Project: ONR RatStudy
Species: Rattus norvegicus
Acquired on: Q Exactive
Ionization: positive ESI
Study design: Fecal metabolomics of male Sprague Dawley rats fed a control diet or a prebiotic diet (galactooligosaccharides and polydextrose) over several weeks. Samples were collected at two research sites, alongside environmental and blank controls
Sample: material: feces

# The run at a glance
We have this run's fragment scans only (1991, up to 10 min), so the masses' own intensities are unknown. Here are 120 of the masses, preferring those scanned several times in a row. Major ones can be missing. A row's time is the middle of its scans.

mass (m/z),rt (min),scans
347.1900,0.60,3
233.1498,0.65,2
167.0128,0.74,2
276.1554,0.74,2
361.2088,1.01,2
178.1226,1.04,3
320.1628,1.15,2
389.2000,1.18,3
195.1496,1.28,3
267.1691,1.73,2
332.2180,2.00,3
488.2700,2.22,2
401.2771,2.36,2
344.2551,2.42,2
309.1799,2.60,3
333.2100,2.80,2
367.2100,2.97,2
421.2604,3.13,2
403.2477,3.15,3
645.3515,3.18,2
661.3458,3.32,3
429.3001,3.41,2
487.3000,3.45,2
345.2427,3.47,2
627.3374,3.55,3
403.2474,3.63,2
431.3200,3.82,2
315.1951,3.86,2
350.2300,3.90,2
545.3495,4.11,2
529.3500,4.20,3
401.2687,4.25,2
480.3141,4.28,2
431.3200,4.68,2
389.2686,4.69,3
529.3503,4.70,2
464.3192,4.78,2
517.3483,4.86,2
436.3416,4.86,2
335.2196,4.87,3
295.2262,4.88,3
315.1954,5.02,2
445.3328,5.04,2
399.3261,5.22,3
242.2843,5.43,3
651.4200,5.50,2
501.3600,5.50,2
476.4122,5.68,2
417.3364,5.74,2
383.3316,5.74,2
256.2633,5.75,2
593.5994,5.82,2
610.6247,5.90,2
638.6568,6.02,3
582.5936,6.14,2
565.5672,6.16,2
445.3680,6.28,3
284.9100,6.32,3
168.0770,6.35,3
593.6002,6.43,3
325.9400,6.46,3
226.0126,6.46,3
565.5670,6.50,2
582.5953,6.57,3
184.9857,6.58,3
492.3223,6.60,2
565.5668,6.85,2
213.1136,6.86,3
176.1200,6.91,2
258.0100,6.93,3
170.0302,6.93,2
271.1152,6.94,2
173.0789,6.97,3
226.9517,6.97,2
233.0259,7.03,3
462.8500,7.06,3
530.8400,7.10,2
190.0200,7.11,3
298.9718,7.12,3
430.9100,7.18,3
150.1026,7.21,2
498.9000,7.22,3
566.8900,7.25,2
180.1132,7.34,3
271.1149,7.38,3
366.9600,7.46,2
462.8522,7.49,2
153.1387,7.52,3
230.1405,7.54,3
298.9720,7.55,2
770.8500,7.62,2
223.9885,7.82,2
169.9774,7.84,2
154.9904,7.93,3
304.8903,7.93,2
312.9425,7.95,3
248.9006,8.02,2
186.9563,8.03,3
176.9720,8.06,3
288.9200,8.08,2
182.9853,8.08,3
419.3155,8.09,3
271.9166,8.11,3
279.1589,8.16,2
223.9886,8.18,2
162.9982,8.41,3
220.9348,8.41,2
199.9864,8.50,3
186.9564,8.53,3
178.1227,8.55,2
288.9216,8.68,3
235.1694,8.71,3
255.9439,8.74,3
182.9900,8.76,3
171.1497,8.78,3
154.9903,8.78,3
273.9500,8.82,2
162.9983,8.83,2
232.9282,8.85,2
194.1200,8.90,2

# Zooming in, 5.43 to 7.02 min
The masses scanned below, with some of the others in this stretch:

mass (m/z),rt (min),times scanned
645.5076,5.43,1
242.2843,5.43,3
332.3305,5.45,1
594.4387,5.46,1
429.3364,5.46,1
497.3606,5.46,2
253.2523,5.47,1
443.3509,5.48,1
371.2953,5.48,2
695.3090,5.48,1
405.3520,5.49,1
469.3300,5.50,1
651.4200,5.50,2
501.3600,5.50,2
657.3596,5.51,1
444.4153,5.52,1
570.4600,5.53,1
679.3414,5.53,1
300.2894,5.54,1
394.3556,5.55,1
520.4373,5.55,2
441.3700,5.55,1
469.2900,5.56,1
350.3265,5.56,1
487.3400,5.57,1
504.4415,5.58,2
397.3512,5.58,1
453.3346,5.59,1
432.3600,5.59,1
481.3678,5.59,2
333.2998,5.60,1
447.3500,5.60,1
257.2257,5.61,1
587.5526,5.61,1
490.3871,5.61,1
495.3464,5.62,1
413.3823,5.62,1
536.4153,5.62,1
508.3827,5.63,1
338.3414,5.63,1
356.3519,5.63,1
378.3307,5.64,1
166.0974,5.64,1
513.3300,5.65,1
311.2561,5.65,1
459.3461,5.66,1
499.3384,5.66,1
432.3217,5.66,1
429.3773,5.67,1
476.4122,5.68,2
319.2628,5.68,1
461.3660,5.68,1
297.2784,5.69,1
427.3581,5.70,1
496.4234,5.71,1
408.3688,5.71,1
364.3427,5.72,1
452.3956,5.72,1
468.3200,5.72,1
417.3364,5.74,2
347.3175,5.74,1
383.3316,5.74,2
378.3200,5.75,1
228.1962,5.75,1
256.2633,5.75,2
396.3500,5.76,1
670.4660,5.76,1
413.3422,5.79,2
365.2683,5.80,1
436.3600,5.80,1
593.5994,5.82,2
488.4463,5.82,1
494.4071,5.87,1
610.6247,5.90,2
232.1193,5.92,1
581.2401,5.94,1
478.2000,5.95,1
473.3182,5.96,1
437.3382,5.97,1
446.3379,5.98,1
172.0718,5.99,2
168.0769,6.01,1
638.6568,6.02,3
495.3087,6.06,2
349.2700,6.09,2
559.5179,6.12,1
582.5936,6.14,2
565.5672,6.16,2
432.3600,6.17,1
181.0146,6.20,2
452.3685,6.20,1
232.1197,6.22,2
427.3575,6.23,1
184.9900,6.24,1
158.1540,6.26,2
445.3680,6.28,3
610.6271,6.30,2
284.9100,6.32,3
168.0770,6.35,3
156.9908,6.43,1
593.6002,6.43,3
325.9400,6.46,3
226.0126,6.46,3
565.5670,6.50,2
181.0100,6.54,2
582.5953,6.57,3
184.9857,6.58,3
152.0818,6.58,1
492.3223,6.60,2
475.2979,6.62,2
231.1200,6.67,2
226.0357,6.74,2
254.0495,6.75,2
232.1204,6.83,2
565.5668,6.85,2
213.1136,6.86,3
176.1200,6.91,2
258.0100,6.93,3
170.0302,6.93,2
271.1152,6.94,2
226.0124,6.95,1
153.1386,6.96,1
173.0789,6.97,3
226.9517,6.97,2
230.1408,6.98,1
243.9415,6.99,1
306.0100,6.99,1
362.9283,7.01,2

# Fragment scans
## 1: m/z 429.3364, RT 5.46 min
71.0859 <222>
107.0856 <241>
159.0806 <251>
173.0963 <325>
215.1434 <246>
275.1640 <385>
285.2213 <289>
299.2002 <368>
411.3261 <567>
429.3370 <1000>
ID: Composition C28H45O3+; not identified further. (p = 1.00).
Assigned peaks:
- 71.0859: C5H11+
- 107.0856: C8H11+
- 159.0806: C11H11O+
- 173.0963: C12H13O+
- 215.1434: C15H19O+
- 275.1640: C17H23O3+ loss of C11H22
- 285.2213: C20H29O+ loss of C8H16O2
- 299.2002: C20H27O2+ loss of C8H18O
- 411.3261: C28H43O2+ loss of H2O
- 429.3370: C28H45O3+ precursor

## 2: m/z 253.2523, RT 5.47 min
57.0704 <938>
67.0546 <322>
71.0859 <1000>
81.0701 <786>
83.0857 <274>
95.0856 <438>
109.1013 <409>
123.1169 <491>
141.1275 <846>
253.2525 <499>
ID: Composition C17H33O+; not identified further. (p = 1.00). Class: Fatty Acyls.
Assigned peaks:
- 57.0704: C4H9+ loss of C13H24O
- 67.0546: C5H7+ loss of C12H26O
- 71.0859: C5H11+ loss of C12H22O
- 81.0701: C6H9+ loss of C11H24O
- 83.0857: C6H11+ loss of C11H22O
- 95.0856: C7H11+ loss of C10H22O
- 109.1013: C8H13+ loss of C9H20O
- 123.1169: C9H15+ loss of C8H18O
- 141.1275: C9H17O+ loss of C8H16
- 253.2525: C17H33O+ precursor

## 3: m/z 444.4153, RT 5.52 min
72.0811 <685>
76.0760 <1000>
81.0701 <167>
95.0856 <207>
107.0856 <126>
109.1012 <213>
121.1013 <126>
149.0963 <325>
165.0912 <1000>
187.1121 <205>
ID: By mass alone: 121.1013 C9H13+, 109.1012 C8H13+, 107.0856 C8H11+, 95.0856 C7H11+, 81.0701 C6H9+, 76.0760 C3H10NO+, 72.0811 C4H10N+. No formula scored well. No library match.

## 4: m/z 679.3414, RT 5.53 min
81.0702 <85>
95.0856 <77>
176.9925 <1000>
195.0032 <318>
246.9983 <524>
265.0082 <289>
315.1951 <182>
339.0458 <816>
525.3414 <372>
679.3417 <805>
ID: By mass alone: 95.0856 C7H11+, 81.0702 C6H9+. No formula scored well. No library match.

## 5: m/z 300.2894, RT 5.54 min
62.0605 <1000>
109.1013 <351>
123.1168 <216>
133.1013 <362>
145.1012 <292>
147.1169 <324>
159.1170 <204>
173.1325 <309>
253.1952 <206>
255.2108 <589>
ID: [M+H]+ of NAE 16:0, C18H37NO2 (rule-based lipid annotation).
Assigned peaks:
- 62.0605: C2H8NO+
- 109.1013: C8H13+
- 123.1168: C9H15+
- 133.1013: C10H13+
- 147.1169: C11H15+

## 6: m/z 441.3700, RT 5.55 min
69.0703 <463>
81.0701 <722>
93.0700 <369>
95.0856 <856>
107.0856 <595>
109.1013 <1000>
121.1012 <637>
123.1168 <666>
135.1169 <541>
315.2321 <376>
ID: Composition C30H49O2+; not identified further. (p = 1.00).
Assigned peaks:
- 69.0703: C5H9+
- 81.0701: C6H9+
- 93.0700: C7H9+
- 95.0856: C7H11+
- 107.0856: C8H11+
- 109.1013: C8H13+
- 121.1012: C9H13+
- 123.1168: C9H15+
- 135.1169: C10H15+
- 315.2321: C21H31O2+ loss of C9H18

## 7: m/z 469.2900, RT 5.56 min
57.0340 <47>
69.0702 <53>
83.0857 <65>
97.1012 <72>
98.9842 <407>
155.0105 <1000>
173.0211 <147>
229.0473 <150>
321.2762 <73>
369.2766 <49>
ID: Lipid LPG O-16:1 (C22H45O8P, [M+H]+); chains and positions are not fixed. (p = 0.92).
Assigned peaks:
- 57.0340: C3H5O+
- 69.0702: C5H9+
- 83.0857: C6H11+
- 97.1012: C7H13+
- 98.9842: H4O4P+
- 155.0105: C3H8O5P+
- 173.0211: C3H10O6P+
- 229.0473: C6H14O7P+
- 369.2766: C18H42O5P+ loss of C4H4O3

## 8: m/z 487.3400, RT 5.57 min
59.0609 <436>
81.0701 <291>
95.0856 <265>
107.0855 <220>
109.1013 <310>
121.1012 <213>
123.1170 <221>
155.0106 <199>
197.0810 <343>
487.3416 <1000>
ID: Ion formula probably C28H48NaO5+. This ion alone may not settle the call. (p = 0.56).
Assigned peaks:
- 81.0701: C6H9+
- 95.0856: C7H11+
- 107.0855: C8H11+
- 109.1013: C8H13+
- 121.1012: C9H13+
- 123.1170: C9H15+
- 197.0810: C10H13O4+
- 487.3416: C28H48NaO5+ precursor

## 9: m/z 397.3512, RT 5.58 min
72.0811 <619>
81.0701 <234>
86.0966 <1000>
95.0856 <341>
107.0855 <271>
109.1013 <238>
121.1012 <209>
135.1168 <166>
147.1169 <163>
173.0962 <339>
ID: By mass alone: 147.1169 C11H15+, 135.1168 C10H15+, 121.1012 C9H13+, 109.1013 C8H13+, 107.0855 C8H11+, 95.0856 C7H11+, 86.0966 C5H12N+, 81.0701 C6H9+, 72.0811 C4H10N+. Commonly read as 86.0966 (leucine or isoleucine immonium), though other structures fit. No formula scored well. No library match.

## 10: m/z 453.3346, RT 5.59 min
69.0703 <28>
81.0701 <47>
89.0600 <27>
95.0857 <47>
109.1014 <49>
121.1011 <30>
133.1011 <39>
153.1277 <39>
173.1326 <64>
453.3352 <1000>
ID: Composition C30H45O3+; not identified further. (p = 1.00).
Assigned peaks:
- 69.0703: C5H9+
- 81.0701: C6H9+
- 95.0857: C7H11+
- 109.1014: C8H13+
- 121.1011: C9H13+
- 133.1011: C10H13+
- 153.1277: C10H17O+
- 173.1326: C13H17+
- 453.3352: C30H45O3+ precursor

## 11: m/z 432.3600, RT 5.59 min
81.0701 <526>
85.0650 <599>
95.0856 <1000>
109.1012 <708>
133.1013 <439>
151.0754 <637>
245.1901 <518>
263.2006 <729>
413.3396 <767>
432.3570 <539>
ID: By mass alone: 133.1013 C10H13+, 109.1012 C8H13+, 95.0856 C7H11+, 81.0701 C6H9+. No formula scored well. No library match.

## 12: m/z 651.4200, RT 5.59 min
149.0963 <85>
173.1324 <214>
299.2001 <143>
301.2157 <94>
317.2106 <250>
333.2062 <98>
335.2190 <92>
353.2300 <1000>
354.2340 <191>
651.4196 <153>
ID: By mass alone: 173.1324 C13H17+. No formula scored well. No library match.

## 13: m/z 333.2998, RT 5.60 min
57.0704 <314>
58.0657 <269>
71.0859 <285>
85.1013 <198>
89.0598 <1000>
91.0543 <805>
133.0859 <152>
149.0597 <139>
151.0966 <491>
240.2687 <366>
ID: [M+H]+ of C19H40O4; a weak lead is 2-[2-(2-tridecoxyethoxy)ethoxy]ethanol, CCCCCCCCCCCCCOCCOCCOCCO or something close to it. (p = 0.55). Class: Organooxygen compounds.
Assigned peaks:
- 57.0704: C4H9+
- 71.0859: C5H11+
- 85.1013: C6H13+
- 91.0543: C7H7+
- 151.0966: C6H15O4+ loss of C13H26

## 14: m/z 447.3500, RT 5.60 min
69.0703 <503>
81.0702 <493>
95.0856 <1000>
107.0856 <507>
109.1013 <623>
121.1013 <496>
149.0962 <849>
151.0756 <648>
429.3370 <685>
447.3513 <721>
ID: By mass alone: 121.1013 C9H13+, 109.1013 C8H13+, 107.0856 C8H11+, 95.0856 C7H11+, 81.0702 C6H9+, 69.0703 C5H9+. No formula scored well. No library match.

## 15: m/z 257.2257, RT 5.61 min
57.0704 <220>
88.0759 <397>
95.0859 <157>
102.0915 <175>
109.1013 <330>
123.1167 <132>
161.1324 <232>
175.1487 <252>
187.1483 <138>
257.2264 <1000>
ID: Ion formula probably C19H29+. A better scan would help confirm this. (p = 0.69).
Assigned peaks:
- 57.0704: C4H9+
- 95.0859: C7H11+ loss of C12H18
- 109.1013: C8H13+ loss of C11H16
- 123.1167: C9H15+ loss of C10H14
- 161.1324: C12H17+ loss of C7H12
- 175.1487: C13H19+ loss of C6H10
- 187.1483: C14H19+ loss of C5H10
- 257.2264: C19H29+ precursor

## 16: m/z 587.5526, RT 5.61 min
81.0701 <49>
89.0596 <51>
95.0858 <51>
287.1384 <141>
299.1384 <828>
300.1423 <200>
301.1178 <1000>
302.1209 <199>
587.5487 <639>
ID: By mass alone: 95.0858 C7H11+, 89.0596 C4H9O2+. No formula scored well. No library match.

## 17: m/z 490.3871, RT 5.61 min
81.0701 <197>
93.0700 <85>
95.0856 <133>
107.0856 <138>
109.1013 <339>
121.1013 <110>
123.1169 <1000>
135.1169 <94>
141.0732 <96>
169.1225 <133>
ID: Ion C30H52NO4+, likely [M+NH4]+ of C30H48O4; structure open. (p = 0.81).
Assigned peaks:
- 81.0701: C6H9+
- 93.0700: C7H9+
- 95.0856: C7H11+
- 107.0856: C8H11+
- 109.1013: C8H13+
- 121.1013: C9H13+
- 123.1169: C9H15+
- 135.1169: C10H15+
- 169.1225: C10H17O2+

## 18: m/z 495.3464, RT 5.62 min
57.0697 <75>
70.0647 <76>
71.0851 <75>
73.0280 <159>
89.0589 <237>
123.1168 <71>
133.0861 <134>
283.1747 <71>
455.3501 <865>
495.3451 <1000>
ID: Comes out with scan 17, and the two masses fit one molecule, C30H48O4, as [M+NH4]+ there and [M+Na]+ here. The ion is then C30H48NaO4+.
Assigned peaks:
- 57.0697: C4H9+
- 71.0851: C5H11+
- 73.0280: C3H5O2+
- 123.1168: C9H15+
- 495.3451: C30H48NaO4+ precursor

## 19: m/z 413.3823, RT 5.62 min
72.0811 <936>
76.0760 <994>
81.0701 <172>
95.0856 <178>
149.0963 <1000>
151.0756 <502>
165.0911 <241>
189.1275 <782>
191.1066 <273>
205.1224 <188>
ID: By mass alone: 95.0856 C7H11+, 81.0701 C6H9+, 76.0760 C3H10NO+, 72.0811 C4H10N+. No formula scored well. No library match.

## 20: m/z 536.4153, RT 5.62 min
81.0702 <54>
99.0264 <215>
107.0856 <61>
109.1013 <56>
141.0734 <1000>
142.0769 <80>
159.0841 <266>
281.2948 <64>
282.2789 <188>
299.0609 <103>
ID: Ion formula probably C28H58NO8+. This ion alone may not settle the call. Some main peaks are unassigned, so the spectrum may be mixed.

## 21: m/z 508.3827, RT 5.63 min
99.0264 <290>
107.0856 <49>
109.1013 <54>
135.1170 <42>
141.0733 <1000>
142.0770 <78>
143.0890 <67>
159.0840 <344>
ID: By mass alone: 109.1013 C8H13+. Candidate ion formulas, none certain: C30H54NO3S+, score 0.35. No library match.

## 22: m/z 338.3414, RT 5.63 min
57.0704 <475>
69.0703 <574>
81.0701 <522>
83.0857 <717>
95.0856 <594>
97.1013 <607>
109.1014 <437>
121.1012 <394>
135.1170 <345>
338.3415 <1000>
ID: Composition C22H44NO+; not identified further. (p = 1.00).
Assigned peaks:
- 57.0704: C4H9+
- 69.0703: C5H9+
- 81.0701: C6H9+
- 83.0857: C6H11+
- 95.0856: C7H11+
- 97.1013: C7H13+
- 109.1014: C8H13+
- 121.1012: C9H13+
- 135.1170: C10H15+
- 338.3415: C22H44NO+ precursor

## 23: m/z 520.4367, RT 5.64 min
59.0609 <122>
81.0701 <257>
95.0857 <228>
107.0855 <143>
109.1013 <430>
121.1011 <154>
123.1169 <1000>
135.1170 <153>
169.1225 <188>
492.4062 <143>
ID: Ion C32H58NO4+, likely [M+NH4]+ of C32H54O4; structure open. (p = 0.73).
Assigned peaks:
- 81.0701: C6H9+
- 95.0857: C7H11+
- 107.0855: C8H11+
- 109.1013: C8H13+
- 121.1011: C9H13+
- 123.1169: C9H15+
- 135.1170: C10H15+
- 169.1225: C10H17O2+
- 492.4062: C30H54NO4+ loss of C2H4

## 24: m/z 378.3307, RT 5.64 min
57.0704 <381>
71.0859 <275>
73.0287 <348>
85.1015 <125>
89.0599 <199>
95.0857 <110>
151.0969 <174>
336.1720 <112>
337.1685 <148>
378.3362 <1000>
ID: By mass alone: 95.0857 C7H11+, 89.0599 C4H9O2+, 85.1015 C6H13+, 73.0287 C3H5O2+, 71.0859 C5H11+, 57.0704 C4H9+. Commonly read as 89.0599 (polyethylene glycol unit), though other structures fit. No formula scored well. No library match.

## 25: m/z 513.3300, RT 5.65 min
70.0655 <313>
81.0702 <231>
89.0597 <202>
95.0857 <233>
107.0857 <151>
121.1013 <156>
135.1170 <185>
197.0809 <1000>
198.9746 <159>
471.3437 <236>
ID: By mass alone: 135.1170 C10H15+, 121.1013 C9H13+, 107.0857 C8H11+, 95.0857 C7H11+, 89.0597 C4H9O2+, 81.0702 C6H9+, 70.0655 C4H8N+. Commonly read as 89.0597 (polyethylene glycol unit), 70.0655 (proline immonium), though other structures fit. No formula scored well. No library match.

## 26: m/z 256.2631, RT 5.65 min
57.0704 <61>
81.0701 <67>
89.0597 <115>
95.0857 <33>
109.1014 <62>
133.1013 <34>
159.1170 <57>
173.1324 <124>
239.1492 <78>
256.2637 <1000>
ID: Ion formula probably C16H34NO+.

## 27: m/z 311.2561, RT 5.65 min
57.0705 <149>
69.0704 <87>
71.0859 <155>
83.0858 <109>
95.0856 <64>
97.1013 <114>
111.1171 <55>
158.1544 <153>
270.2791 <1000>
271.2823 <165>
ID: Composition C19H35O3+; not identified further. Some main peaks are unassigned, so the spectrum may be mixed.

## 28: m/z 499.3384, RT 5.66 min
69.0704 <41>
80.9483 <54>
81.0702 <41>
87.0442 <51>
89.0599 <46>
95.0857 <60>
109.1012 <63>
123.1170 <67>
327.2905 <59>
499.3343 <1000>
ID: Candidate ion formulas, none certain: C26H47N2O7+, score 0.67. If right, neutral C26H46N2O7, [M+H]+. If C26H47N2O7+: fragments: 327.2905 C20H39O3+, 123.1170 C9H15+, 109.1012 C8H13+, 95.0857 C7H11+, 87.0442 C4H7O2+, 81.0702 C6H9+, 69.0704 C5H9+. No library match.

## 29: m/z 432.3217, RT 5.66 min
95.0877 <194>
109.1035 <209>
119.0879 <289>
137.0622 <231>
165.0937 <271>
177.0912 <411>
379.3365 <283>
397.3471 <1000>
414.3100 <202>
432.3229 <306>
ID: Mass differences fit H2O to 414.3100. No formula scored well. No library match.

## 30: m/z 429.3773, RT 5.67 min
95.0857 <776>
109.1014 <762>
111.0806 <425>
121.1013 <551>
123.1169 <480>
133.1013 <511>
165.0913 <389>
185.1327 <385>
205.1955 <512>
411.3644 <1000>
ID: By mass alone: 133.1013 C10H13+, 123.1169 C9H15+, 121.1013 C9H13+, 109.1014 C8H13+, 95.0857 C7H11+. No formula scored well. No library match.

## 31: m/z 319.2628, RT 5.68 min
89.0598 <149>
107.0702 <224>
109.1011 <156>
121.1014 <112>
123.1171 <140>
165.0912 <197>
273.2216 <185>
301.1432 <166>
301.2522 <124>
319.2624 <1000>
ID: Ion formula probably C19H36NaO2+. This ion alone may not settle the call. (p = 0.90).
Assigned peaks:
- 109.1011: C8H13+
- 121.1014: C9H13+
- 123.1171: C9H15+ loss of C10H21NaO2
- 301.2522: C19H34NaO+ loss of H2O
- 319.2624: C19H36NaO2+ precursor

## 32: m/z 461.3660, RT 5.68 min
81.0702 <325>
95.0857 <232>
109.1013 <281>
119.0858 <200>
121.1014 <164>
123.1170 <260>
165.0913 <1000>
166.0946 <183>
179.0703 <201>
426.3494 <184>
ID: Ion C29H49O4+, likely [M+H]+ of C29H48O4; structure open. (p = 0.76). Class: Prenol lipids. A better scan would help confirm this.
Assigned peaks:
- 81.0702: C6H9+
- 95.0857: C7H11+
- 109.1013: C8H13+
- 119.0858: C9H11+
- 121.1014: C9H13+
- 123.1170: C9H15+
- 165.0913: C10H13O2+
- 179.0703: C10H11O3+
- 426.3494: C29H46O2+•

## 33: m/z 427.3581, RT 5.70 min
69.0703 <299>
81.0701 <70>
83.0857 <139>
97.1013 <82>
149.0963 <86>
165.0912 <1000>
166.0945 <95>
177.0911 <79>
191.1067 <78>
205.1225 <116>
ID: Ion C29H47O2+, likely [M+H]+ of C29H46O2; structure open. (p = 0.84).
Candidates for C29H46O2 [M+H]+, with the chance of each:
- CC(C)=CCCC(C)=CCCC(C)CCCC1(C)CCc2c(C)c(O)c(C)c(C)c2O1, p=49%
- something else, p=51%
Assigned peaks:
- 69.0703: C5H9+
- 81.0701: C6H9+
- 83.0857: C6H11+
- 97.1013: C7H13+
- 149.0963: C10H13O+
- 165.0912: C10H13O2+
- 177.0911: C11H13O2+
- 191.1067: C12H15O2+
- 205.1225: C13H17O2+

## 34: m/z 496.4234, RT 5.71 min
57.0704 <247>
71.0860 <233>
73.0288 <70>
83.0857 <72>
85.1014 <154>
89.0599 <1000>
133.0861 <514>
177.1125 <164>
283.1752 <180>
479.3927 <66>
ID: [M+NH4]+ of C26H54O7; a weak lead is 3,6,9,12,15,18-Hexaoxadotriacontan-1-ol, CCCCCCCCCCCCCCOCCOCCOCCOCCOCCOCCO or something close to it. (p = 0.58).
Assigned peaks:
- 57.0704: C4H9+
- 71.0860: C5H11+
- 73.0288: C3H5O2+
- 83.0857: C6H11+
- 85.1014: C6H13+
- 283.1752: C12H27O7+
- 479.3927: C26H55O7+ loss of NH3

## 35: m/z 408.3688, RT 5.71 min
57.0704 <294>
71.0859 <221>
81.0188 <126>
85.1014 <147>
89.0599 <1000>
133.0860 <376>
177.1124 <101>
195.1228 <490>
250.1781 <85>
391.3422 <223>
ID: [M+NH4]+ of C22H46O5; a weak lead is 2-[2-[2-(2-tetradecoxyethoxy)ethoxy]ethoxy]ethanol, CCCCCCCCCCCCCCOCCOCCOCCOCCO or something close to it. (p = 0.69).
Assigned peaks:
- 57.0704: C4H9+
- 71.0859: C5H11+
- 85.1014: C6H13+
- 195.1228: C8H19O5+
- 391.3422: C22H47O5+ loss of NH3

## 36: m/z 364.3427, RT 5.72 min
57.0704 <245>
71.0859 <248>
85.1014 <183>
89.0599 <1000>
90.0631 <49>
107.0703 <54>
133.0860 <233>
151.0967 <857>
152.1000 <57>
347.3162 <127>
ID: [M+NH4]+ of C20H42O4; a weak lead is 2-[2-(2-tetradecoxyethoxy)ethoxy]ethanol, CCCCCCCCCCCCCCOCCOCCOCCO or something close to it. (p = 0.63).
Assigned peaks:
- 57.0704: C4H9+
- 71.0859: C5H11+
- 85.1014: C6H13+
- 107.0703: C4H11O3+
- 151.0967: C6H15O4+
- 347.3162: C20H43O4+ loss of NH3

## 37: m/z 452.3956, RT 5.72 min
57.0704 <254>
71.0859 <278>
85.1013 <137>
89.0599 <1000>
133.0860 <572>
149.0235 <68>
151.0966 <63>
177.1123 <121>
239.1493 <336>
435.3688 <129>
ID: [M+NH4]+ of C24H50O6; a weak lead is CCCCCCCCCCCCCCOCCOCCOCCOCCOCCO or something close to it. (p = 0.54).
Assigned peaks:
- 57.0704: C4H9+
- 71.0859: C5H11+
- 85.1013: C6H13+
- 151.0966: C6H15O4+
- 239.1493: C10H23O6+
- 435.3688: C24H51O6+ loss of NH3

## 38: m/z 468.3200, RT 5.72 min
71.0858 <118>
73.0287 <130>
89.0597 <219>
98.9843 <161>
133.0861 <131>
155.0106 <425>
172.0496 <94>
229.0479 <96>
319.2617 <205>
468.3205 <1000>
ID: By mass alone: 89.0597 C4H9O2+, 73.0287 C3H5O2+, 71.0858 C5H11+. Commonly read as 89.0597 (polyethylene glycol unit), though other structures fit. No formula scored well. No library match.

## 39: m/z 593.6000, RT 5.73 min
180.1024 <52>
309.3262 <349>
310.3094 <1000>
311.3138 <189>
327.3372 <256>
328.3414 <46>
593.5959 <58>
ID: Likely CCCCCCCCCCCCCCCCCC(=O)NCCNC(=O)CCCCCCCCCCCCCCCCC or a close isomer (C38H76N2O2, [M+H]+). (p = 0.75).
Assigned peaks:
- 309.3262: C20H41N2+
- 310.3094: C20H40NO+
- 327.3372: C20H43N2O+
- 593.5959: C38H77N2O2+ precursor

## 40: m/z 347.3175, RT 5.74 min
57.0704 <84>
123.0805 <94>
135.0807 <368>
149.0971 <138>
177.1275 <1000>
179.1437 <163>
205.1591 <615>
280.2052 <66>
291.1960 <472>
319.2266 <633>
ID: Comes out with scan 36, and together they fit one molecule, C20H42O4, as [M+NH4]+ there and [M+H]+ here. The ion is then C20H43O4+.

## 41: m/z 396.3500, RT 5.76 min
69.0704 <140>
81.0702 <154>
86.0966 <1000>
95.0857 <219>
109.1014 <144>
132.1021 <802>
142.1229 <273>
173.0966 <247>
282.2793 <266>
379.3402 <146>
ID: By mass alone: 109.1014 C8H13+, 95.0857 C7H11+, 86.0966 C5H12N+, 81.0702 C6H9+, 69.0704 C5H9+. Commonly read as 86.0966 (leucine or isoleucine immonium), though other structures fit. No formula scored well. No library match.

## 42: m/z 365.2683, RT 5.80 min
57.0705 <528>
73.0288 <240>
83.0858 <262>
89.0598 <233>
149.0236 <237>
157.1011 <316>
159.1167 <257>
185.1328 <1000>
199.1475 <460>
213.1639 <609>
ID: Ion formula probably C22H37O4+. (p = 0.55).
Assigned peaks:
- 57.0705: C4H9+
- 73.0288: C3H5O2+
- 83.0858: C6H11+
- 149.0236: C8H5O3+
- 157.1011: C12H13+
- 159.1167: C12H15+
- 185.1328: C14H17+
- 199.1475: C15H19+

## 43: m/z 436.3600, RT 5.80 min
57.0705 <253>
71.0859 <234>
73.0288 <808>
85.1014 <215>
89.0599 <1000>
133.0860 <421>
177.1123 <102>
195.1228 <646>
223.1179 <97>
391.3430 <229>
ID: Ion C23H50NO6+, likely [M+NH4]+ of C23H46O6; structure open. (p = 0.90). Class: Carboxylic acids and derivatives.
Candidates for C23H46O6 [M+NH4]+, with the chance of each:
- CCCCCCCCCCCCCCOCCOCCOCCOCCOC=O (in silico), p=21%
- something else, p=79%
Assigned peaks:
- 57.0705: C4H9+
- 71.0859: C5H11+
- 73.0288: C3H5O2+
- 85.1014: C6H13+
- 195.1228: C8H19O5+
- 223.1179: C9H19O6+
- 391.3430: C22H47O5+ loss of CH3NO

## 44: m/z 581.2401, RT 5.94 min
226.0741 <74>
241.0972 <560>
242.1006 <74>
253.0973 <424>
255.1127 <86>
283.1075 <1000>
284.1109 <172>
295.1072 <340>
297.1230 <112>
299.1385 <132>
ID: Ion formula probably C33H33N4O6+. (p = 0.56).
Assigned peaks:
- 241.0972: C14H13N2O2+
- 253.0973: C15H13N2O2+
- 255.1127: C15H15N2O2+
- 283.1075: C16H15N2O3+
- 295.1072: C17H15N2O3+
- 297.1230: C17H17N2O3+
- 299.1385: C17H19N2O3+

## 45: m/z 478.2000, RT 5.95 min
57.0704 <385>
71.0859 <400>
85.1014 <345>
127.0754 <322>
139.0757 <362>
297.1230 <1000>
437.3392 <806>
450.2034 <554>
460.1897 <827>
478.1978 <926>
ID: Ion formula probably C26H28N3O6+. (p = 0.73).
Assigned peaks:
- 57.0704: C4H9+
- 71.0859: C5H11+
- 85.1014: C6H13+
- 127.0754: C7H11O2+
- 139.0757: C8H11O2+
- 297.1230: C17H17N2O3+ loss of C9H11NO3
- 450.2034: C25H28N3O5+ loss of CO
- 460.1897: C26H26N3O5+ loss of H2O
- 478.1978: C26H28N3O6+ precursor

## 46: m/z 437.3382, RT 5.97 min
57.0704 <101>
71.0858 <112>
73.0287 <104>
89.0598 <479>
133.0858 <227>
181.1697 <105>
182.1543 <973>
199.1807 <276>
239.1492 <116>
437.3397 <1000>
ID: Composition C28H46NaO2+; not identified further. This ion alone may not settle the call.

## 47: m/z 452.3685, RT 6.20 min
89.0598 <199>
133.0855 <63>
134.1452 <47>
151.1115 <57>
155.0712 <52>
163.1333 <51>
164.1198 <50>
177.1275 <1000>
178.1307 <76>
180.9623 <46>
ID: By mass alone: 163.1333 C8H19O3+, 155.0712 C8H11O3+, 89.0598 C4H9O2+. Commonly read as 89.0598 (polyethylene glycol unit), though other structures fit. No formula scored well. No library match.

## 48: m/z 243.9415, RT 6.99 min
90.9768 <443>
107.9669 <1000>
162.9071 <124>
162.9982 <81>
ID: Likely inorganic or metal-containing ion. (p = 0.80)

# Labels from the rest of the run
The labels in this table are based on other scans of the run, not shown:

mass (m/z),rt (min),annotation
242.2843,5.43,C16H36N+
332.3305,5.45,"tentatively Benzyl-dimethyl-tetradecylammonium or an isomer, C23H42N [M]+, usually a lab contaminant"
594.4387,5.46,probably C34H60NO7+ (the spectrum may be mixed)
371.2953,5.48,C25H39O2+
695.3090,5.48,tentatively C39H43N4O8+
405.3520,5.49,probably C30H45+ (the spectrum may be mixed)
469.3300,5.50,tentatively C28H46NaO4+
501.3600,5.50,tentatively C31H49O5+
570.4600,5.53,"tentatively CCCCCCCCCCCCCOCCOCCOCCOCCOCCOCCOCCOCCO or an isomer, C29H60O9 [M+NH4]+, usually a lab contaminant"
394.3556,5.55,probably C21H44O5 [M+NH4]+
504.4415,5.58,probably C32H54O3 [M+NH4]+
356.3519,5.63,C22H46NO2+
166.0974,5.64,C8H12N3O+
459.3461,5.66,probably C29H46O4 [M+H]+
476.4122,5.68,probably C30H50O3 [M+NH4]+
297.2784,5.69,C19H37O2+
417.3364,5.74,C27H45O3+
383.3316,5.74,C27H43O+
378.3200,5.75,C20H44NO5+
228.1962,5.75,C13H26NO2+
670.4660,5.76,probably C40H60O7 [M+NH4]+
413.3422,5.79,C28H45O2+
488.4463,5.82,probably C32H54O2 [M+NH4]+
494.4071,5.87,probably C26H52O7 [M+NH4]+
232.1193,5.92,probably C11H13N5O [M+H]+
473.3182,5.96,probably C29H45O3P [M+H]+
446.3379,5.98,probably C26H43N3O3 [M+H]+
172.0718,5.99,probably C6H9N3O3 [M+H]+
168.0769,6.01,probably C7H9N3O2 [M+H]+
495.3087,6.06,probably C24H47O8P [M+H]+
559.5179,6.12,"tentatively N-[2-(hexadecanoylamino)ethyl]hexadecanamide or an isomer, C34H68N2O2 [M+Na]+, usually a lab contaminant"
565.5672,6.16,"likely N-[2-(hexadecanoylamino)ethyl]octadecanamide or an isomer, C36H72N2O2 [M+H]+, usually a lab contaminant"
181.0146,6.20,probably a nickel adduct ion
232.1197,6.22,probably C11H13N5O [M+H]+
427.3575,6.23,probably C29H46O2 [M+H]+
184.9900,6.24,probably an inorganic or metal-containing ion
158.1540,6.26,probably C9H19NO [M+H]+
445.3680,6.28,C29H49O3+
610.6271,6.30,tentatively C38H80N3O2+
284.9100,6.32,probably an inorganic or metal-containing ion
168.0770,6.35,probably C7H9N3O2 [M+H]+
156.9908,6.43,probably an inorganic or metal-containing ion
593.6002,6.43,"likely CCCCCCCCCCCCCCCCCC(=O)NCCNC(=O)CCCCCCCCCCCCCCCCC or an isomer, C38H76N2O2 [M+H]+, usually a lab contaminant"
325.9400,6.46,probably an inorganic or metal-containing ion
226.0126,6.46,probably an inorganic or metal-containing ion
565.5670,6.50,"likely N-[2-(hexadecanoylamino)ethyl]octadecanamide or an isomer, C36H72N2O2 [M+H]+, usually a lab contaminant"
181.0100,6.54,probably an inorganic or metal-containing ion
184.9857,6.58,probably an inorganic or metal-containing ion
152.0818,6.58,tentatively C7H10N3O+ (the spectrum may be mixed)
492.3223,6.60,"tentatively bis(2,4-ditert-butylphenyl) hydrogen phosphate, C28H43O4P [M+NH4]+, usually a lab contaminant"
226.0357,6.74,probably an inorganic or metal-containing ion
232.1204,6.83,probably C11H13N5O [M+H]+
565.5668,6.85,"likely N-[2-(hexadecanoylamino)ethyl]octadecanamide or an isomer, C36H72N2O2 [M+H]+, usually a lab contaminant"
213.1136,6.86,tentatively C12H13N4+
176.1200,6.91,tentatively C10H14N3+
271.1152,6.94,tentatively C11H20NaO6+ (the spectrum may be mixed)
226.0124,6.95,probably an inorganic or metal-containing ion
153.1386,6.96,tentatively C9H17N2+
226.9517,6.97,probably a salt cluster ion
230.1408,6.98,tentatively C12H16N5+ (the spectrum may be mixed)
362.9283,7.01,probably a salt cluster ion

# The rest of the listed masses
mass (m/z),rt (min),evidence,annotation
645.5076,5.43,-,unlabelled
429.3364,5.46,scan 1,C28H45O3+
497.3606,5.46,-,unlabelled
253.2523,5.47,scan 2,C17H33O+
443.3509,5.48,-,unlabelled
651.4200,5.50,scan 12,unlabelled
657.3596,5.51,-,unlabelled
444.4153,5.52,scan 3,unlabelled
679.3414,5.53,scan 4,unlabelled
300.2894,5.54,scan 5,"NAE 16:0, C18H37NO2 [M+H]+"
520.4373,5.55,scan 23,probably C32H54O4 [M+NH4]+
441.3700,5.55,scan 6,C30H49O2+
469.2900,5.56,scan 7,"LPG O-16:1, C22H45O8P [M+H]+"
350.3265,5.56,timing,"probably [M+NH4]+ of the molecule that gives 333.2998 (tentatively 2-[2-(2-tridecoxyethoxy)ethoxy]ethanol or an isomer), usually a lab contaminant"
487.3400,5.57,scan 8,tentatively C28H48NaO5+
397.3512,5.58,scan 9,unlabelled
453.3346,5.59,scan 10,C30H45O3+
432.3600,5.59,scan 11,unlabelled
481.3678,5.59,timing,probably [M+Na]+ of the molecule that gives 476.4122 (C30H50O3)
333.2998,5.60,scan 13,"tentatively 2-[2-(2-tridecoxyethoxy)ethoxy]ethanol or an isomer, C19H40O4 [M+H]+, usually a lab contaminant"
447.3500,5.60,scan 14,unlabelled
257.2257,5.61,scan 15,tentatively C19H29+
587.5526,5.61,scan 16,unlabelled
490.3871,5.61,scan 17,probably C30H48O4 [M+NH4]+
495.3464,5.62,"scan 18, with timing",probably [M+Na]+ of the molecule that gives 490.3871 (C30H48O4)
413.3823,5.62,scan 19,unlabelled
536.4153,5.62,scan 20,tentatively C28H58NO8+ (the spectrum may be mixed)
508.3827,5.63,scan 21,unlabelled
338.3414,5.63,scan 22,C22H44NO+
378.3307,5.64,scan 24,unlabelled
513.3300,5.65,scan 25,unlabelled
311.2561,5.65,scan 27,probably C19H35O3+ (the spectrum may be mixed)
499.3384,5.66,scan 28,unlabelled
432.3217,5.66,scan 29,unlabelled
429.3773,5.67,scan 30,unlabelled
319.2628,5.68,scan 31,tentatively C19H36NaO2+
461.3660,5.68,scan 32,probably C29H48O4 [M+H]+
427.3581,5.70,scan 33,probably C29H46O2 [M+H]+
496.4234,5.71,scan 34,"tentatively 3,6,9,12,15,18-Hexaoxadotriacontan-1-ol or an isomer, C26H54O7 [M+NH4]+, usually a lab contaminant"
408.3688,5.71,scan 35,"tentatively 2-[2-[2-(2-tetradecoxyethoxy)ethoxy]ethoxy]ethanol or an isomer, C22H46O5 [M+NH4]+, usually a lab contaminant"
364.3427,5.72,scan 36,"tentatively 2-[2-(2-tetradecoxyethoxy)ethoxy]ethanol or an isomer, C20H42O4 [M+NH4]+, usually a lab contaminant"
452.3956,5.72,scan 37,"tentatively CCCCCCCCCCCCCCOCCOCCOCCOCCOCCO or an isomer, C24H50O6 [M+NH4]+, usually a lab contaminant"
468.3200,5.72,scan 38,unlabelled
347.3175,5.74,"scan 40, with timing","probably [M+H]+ of the molecule that gives 364.3427 (tentatively 2-[2-(2-tetradecoxyethoxy)ethoxy]ethanol or an isomer), usually a lab contaminant"
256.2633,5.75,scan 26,tentatively C16H34NO+
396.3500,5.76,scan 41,unlabelled
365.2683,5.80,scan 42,tentatively C22H37O4+
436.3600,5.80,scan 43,probably C23H46O6 [M+NH4]+
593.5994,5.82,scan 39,"likely CCCCCCCCCCCCCCCCCC(=O)NCCNC(=O)CCCCCCCCCCCCCCCCC or an isomer, C38H76N2O2 [M+H]+, usually a lab contaminant"
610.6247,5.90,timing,"probably [M+NH4]+ of the molecule that gives 593.5994 (C38H76N2O2), usually a lab contaminant"
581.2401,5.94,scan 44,tentatively C33H33N4O6+
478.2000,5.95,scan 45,tentatively C26H28N3O6+
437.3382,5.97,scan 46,probably C28H46NaO2+
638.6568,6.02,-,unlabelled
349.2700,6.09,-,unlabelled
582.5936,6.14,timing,"probably [M+NH4]+ of the molecule that gives 565.5672 (likely N-[2-(hexadecanoylamino)ethyl]octadecanamide or an isomer), usually a lab contaminant"
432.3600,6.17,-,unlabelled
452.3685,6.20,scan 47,unlabelled
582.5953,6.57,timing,"probably [M+NH4]+ of the molecule that gives 565.5670 (likely N-[2-(hexadecanoylamino)ethyl]octadecanamide or an isomer), usually a lab contaminant"
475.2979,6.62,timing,"probably [M+H]+ of the molecule that gives 492.3223 (C28H43O4P), usually a lab contaminant"
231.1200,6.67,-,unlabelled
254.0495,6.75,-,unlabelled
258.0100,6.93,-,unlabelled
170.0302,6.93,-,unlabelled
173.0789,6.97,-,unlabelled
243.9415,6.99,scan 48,probably an inorganic or metal-containing ion
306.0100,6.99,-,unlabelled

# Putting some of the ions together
- At 5.60 min, 2 masses probably come from one molecule, tentatively 2-[2-(2-tridecoxyethoxy)ethoxy]ethanol or an isomer (C19H40O4), usually a lab contaminant: 333.2998 [M+H]+ and 350.3265 [M+NH4]+.
- At 5.61 min, 2 masses probably come from one molecule, C30H48O4: 490.3871 [M+NH4]+ and 495.3464 [M+Na]+.
- At 5.68 min, 2 masses probably come from one molecule, C30H50O3: 476.4122 [M+NH4]+ and 481.3678 [M+Na]+.
- At 5.72 min, 2 masses probably come from one molecule, tentatively 2-[2-(2-tetradecoxyethoxy)ethoxy]ethanol or an isomer (C20H42O4), usually a lab contaminant: 364.3427 [M+NH4]+ and 347.3175 [M+H]+.
- At 5.82 min, 2 masses probably come from one molecule, likely CCCCCCCCCCCCCCCCCC(=O)NCCNC(=O)CCCCCCCCCCCCCCCCC or an isomer (C38H76N2O2), usually a lab contaminant: 593.5994 [M+H]+ and 610.6247 [M+NH4]+.
- At 6.16 min, 2 masses probably come from one molecule, likely N-[2-(hexadecanoylamino)ethyl]octadecanamide or an isomer (C36H72N2O2), usually a lab contaminant: 565.5672 [M+H]+ and 582.5936 [M+NH4]+.
- At 6.50 min, 2 masses probably come from one molecule, likely N-[2-(hexadecanoylamino)ethyl]octadecanamide or an isomer (C36H72N2O2), usually a lab contaminant: 565.5670 [M+H]+ and 582.5953 [M+NH4]+.
- At 6.60 min, 2 masses probably come from one molecule, tentatively bis(2,4-ditert-butylphenyl) hydrogen phosphate (C28H43O4P), usually a lab contaminant: 492.3223 [M+NH4]+ and 475.2979 [M+H]+.